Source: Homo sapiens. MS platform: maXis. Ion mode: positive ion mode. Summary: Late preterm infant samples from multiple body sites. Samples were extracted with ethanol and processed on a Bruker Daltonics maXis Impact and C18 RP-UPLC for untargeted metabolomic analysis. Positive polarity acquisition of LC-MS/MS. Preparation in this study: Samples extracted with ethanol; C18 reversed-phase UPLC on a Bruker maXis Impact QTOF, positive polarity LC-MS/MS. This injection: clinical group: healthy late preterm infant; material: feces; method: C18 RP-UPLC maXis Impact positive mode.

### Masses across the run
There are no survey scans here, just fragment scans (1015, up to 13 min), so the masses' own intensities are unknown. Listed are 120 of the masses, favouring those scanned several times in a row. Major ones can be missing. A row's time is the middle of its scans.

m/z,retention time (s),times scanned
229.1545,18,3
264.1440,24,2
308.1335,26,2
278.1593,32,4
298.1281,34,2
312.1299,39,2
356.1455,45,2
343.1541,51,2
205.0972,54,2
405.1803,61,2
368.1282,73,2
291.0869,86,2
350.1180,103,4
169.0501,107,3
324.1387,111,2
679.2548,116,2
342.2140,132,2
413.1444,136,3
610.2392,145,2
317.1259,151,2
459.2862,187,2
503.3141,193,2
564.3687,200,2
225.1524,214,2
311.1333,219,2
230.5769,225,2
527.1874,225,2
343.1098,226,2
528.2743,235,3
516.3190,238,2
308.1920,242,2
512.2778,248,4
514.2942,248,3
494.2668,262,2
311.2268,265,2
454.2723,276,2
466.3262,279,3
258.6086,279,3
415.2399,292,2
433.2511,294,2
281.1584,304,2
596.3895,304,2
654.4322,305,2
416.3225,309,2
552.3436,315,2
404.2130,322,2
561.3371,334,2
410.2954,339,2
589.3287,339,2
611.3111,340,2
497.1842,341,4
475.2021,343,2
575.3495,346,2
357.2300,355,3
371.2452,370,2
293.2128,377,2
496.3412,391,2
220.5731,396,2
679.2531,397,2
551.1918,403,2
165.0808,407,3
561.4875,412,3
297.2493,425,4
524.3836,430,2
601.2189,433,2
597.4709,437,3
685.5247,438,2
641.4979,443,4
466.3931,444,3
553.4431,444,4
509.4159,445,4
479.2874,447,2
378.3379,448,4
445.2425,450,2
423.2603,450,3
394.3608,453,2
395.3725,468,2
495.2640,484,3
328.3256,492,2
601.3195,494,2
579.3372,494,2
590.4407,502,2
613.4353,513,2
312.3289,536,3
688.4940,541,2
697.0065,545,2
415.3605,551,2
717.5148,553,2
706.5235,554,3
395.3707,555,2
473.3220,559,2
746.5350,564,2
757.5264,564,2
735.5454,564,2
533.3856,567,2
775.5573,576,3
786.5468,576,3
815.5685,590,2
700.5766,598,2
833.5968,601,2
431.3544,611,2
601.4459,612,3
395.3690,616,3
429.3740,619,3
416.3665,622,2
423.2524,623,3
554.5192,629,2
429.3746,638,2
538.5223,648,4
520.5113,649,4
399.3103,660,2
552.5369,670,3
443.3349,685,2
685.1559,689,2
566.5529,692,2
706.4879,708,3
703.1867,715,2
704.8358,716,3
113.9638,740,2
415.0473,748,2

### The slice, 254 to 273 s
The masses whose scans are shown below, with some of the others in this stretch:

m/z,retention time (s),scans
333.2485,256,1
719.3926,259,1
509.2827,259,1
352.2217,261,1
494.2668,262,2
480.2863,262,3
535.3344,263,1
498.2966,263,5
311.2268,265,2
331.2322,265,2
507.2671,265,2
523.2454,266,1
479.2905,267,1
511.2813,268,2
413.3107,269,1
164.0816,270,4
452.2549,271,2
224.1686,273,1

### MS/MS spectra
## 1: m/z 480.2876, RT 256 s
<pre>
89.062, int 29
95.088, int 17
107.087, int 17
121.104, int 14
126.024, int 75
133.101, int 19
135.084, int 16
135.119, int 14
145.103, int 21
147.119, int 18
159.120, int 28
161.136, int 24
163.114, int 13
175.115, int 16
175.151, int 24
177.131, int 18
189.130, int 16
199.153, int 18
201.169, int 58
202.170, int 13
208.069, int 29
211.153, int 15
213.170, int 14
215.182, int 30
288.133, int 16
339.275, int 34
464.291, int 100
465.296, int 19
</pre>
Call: Fragments with one fitting formula: 135.119 C10H15+, 121.104 C9H13+, 107.087 C8H11+, 89.062 C4H9O2+. Commonly read as 89.062 (polyethylene glycol unit), though other structures fit. No confident formula. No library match.

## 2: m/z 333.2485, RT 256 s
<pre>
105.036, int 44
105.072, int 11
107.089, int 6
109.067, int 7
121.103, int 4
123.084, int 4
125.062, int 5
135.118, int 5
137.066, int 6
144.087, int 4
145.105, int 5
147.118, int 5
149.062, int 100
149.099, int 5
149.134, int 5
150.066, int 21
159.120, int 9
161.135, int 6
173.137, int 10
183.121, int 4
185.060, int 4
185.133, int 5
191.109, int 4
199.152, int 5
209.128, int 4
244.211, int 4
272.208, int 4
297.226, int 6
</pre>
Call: Fragments with one fitting formula: 135.118 C10H15+, 125.062 C7H9O2+. Formula candidates: C18H37O3S+ 0.10. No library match.

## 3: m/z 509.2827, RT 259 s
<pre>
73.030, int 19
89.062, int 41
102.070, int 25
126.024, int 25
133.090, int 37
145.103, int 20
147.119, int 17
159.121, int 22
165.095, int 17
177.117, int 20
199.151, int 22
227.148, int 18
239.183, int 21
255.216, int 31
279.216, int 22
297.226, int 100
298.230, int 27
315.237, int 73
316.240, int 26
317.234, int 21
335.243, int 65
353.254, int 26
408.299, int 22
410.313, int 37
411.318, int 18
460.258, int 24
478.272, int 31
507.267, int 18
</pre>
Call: Tentative composition C27H41O9+. This scan alone may not settle the call.

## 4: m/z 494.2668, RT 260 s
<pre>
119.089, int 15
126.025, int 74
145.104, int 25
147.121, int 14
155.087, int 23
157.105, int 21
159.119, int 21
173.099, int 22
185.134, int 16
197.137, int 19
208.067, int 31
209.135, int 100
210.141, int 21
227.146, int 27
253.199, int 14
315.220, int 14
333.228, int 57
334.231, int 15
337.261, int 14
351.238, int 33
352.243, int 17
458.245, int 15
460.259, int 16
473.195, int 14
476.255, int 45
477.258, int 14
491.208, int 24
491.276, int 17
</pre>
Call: Precursor loses H2O to 476.255, 2 H2O to 458.245. Formula candidates: C23H41N3NaO5S+ 0.10. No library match.

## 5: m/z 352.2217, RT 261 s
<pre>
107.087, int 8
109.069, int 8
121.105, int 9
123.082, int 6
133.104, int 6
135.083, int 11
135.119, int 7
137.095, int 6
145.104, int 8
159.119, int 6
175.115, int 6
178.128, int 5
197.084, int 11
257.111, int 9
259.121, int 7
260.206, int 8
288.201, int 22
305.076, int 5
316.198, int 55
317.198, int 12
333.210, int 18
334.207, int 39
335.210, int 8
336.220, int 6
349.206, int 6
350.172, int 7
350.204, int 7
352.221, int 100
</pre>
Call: Precursor loses 2 H2O to 316.198. Fragments with one fitting formula: 135.119 C10H15+, 123.082 C8H11O+, 107.087 C8H11+. No confident formula. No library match.

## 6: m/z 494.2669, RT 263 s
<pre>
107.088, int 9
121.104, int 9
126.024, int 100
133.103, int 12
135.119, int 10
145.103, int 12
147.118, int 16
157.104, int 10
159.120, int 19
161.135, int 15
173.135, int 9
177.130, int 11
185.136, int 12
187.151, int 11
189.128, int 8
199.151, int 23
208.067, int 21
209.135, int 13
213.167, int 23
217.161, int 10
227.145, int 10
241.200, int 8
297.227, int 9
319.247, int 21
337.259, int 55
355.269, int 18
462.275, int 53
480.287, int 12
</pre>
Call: Fragments with one fitting formula: 135.119 C10H15+. No confident formula. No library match.

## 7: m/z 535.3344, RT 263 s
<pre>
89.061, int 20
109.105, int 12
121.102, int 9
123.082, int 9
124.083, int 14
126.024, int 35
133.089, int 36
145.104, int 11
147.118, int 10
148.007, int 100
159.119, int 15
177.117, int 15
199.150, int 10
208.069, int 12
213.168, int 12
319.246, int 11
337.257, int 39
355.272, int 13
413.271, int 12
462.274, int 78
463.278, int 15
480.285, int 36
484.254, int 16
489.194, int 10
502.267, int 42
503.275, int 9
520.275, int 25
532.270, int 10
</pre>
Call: Precursor loses C6H12O6 to 355.272. Fragments with one fitting formula: 89.061 C4H9O2+. Commonly read as 89.061 (polyethylene glycol unit), though other structures fit. No confident formula. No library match.

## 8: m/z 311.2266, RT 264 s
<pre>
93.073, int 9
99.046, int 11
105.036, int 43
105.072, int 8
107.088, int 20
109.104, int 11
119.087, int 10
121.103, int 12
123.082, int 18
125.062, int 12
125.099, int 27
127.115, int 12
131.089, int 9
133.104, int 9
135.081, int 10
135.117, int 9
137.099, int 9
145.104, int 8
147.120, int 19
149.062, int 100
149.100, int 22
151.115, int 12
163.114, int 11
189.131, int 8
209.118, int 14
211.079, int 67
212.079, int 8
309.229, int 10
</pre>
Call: The ion is C18H31O4+. This scan alone may not settle the call. Some main peaks are unassigned, so the spectrum may be mixed.

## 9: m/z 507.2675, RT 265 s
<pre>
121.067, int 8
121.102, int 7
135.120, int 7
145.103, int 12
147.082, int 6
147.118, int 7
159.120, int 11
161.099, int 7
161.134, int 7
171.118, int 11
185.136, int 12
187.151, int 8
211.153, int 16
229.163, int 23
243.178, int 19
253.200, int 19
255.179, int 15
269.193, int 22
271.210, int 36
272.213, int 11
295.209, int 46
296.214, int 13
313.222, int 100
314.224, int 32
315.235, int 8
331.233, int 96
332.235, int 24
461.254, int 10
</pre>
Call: Precursor loses C6H8O6 to 331.233. Fragments with one fitting formula: 121.102 C9H13+. No confident formula. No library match.

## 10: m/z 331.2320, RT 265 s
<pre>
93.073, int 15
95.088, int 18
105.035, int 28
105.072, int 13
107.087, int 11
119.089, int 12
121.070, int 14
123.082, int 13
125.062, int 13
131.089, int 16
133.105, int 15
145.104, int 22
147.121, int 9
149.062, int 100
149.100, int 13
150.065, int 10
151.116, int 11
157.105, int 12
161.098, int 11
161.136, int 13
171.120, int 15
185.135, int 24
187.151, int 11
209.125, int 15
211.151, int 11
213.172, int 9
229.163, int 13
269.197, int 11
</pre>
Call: The ion is C21H31O3+. This scan alone may not settle the call. Some main peaks are unassigned, so the spectrum may be mixed.

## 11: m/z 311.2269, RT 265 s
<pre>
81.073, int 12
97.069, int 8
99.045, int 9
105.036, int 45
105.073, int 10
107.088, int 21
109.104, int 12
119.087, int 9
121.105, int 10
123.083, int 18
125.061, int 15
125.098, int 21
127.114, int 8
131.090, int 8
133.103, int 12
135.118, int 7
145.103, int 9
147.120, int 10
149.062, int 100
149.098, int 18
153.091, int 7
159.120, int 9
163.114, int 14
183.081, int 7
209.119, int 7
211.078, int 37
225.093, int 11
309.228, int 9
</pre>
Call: Tentative composition C18H31O4+. Estimated probability 0.72.
Assigned peaks: m/z 99.045 C5H7O2+; m/z 119.087 C9H11+; m/z 123.083 C8H11O+; m/z 125.061 C7H9O2+; m/z 125.098 C8H13O+; m/z 127.114 C8H15O+; m/z 133.103 C10H13+; m/z 135.118 C10H15+; m/z 145.103 C11H13+; m/z 149.062 C9H9O2+; m/z 149.098 C10H13O+; m/z 153.091 C9H13O2+; m/z 163.114 C11H15O+; m/z 209.119 C12H17O3+

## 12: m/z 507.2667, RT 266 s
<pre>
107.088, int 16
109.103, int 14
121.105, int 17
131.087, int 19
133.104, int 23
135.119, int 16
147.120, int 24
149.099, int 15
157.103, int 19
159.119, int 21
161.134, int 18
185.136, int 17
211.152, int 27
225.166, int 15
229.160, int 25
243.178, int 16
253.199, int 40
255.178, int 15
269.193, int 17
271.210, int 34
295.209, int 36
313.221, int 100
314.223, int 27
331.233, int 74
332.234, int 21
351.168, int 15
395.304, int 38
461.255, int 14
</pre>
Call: Tentative composition C27H39O9+.

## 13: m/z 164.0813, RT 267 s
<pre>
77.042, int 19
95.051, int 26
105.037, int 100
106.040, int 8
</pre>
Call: Tentative composition C10H11O2+. What was isolated is the M+1 isotope of that ion.

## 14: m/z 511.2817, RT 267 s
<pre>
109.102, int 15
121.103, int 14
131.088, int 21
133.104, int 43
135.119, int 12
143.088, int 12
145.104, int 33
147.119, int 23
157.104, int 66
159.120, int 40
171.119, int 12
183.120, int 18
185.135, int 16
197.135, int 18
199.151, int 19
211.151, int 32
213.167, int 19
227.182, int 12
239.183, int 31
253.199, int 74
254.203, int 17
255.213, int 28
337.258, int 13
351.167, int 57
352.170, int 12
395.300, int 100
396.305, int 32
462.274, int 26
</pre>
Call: Fragments with one fitting formula: 135.119 C10H15+, 121.103 C9H13+. No confident formula. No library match.

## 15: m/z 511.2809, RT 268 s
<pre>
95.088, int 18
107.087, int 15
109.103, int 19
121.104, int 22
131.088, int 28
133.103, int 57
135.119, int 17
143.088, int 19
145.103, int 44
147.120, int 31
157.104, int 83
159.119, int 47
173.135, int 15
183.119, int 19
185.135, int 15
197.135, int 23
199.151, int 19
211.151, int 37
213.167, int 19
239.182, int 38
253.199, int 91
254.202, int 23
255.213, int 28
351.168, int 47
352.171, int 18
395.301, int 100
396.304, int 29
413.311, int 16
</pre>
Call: Ion C27H43O7S+, likely [M+H]+ of C27H42O7S; structure open. Estimated probability 0.75. Likely class: Steroids and steroid derivatives.
Assigned peaks: m/z 107.087 C8H11+; m/z 109.103 C8H13+; m/z 131.088 C7H15S+; m/z 135.119 C10H15+; m/z 143.088 C8H15S+; m/z 145.103 C11H13+; m/z 147.120 C8H19S+; m/z 157.104 C9H17S+; m/z 173.135 C10H21S+; m/z 253.199 C16H29S+; m/z 395.301 C24H43O2S+; m/z 413.311 C27H41O3+ (H2O4S lost)

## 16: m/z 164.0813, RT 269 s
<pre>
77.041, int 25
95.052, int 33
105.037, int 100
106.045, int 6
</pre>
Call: Tentative composition C10H11O2+. What was isolated is the M+1 isotope of that ion.

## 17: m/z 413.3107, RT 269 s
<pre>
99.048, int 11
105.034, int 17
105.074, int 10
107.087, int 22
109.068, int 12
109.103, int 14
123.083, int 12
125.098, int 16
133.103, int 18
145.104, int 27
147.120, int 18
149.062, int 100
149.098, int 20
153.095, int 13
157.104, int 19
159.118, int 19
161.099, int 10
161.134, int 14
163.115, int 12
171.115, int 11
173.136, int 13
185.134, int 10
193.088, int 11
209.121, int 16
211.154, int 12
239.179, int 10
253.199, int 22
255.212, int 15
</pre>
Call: Fragments with one fitting formula: 125.098 C8H13O+, 109.103 C8H13+, 107.087 C8H11+. No confident formula. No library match.

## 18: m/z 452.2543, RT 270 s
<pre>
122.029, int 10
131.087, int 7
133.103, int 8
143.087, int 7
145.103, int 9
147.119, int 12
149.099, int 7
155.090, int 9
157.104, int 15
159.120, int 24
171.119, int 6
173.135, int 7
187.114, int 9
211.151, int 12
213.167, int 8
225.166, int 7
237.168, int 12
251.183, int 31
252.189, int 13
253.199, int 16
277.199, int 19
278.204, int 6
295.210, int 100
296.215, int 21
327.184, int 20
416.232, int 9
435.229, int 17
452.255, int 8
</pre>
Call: Precursor loses NH3 to 435.229. No confident formula. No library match.

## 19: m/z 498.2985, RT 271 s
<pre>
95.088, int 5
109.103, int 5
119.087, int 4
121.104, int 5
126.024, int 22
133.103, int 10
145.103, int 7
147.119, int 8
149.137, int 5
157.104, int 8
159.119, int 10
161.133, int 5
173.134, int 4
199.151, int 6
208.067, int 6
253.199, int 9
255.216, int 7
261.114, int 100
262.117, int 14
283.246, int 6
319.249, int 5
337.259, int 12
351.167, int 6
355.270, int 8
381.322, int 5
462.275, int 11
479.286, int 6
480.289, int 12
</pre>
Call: Precursor loses H2O to 480.289, 2 H2O to 462.275. Formula candidates: C25H44N3O5S+ 0.10. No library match.

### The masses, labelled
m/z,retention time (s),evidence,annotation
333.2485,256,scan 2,unlabelled
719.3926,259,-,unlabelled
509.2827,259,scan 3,tentatively C27H41O9+
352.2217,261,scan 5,unlabelled
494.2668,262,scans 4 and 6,unlabelled
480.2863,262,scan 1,unlabelled
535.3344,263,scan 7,unlabelled
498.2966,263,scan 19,unlabelled
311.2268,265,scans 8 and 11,probably C18H31O4+ (the spectrum may be mixed)
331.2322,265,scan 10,probably C21H31O3+ (the spectrum may be mixed)
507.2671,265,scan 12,tentatively C27H39O9+
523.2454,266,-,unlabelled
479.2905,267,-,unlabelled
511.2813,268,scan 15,probably C27H42O7S [M+H]+
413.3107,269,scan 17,unlabelled
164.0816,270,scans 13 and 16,perhaps an isotope peak of C10H11O2+
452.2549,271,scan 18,unlabelled
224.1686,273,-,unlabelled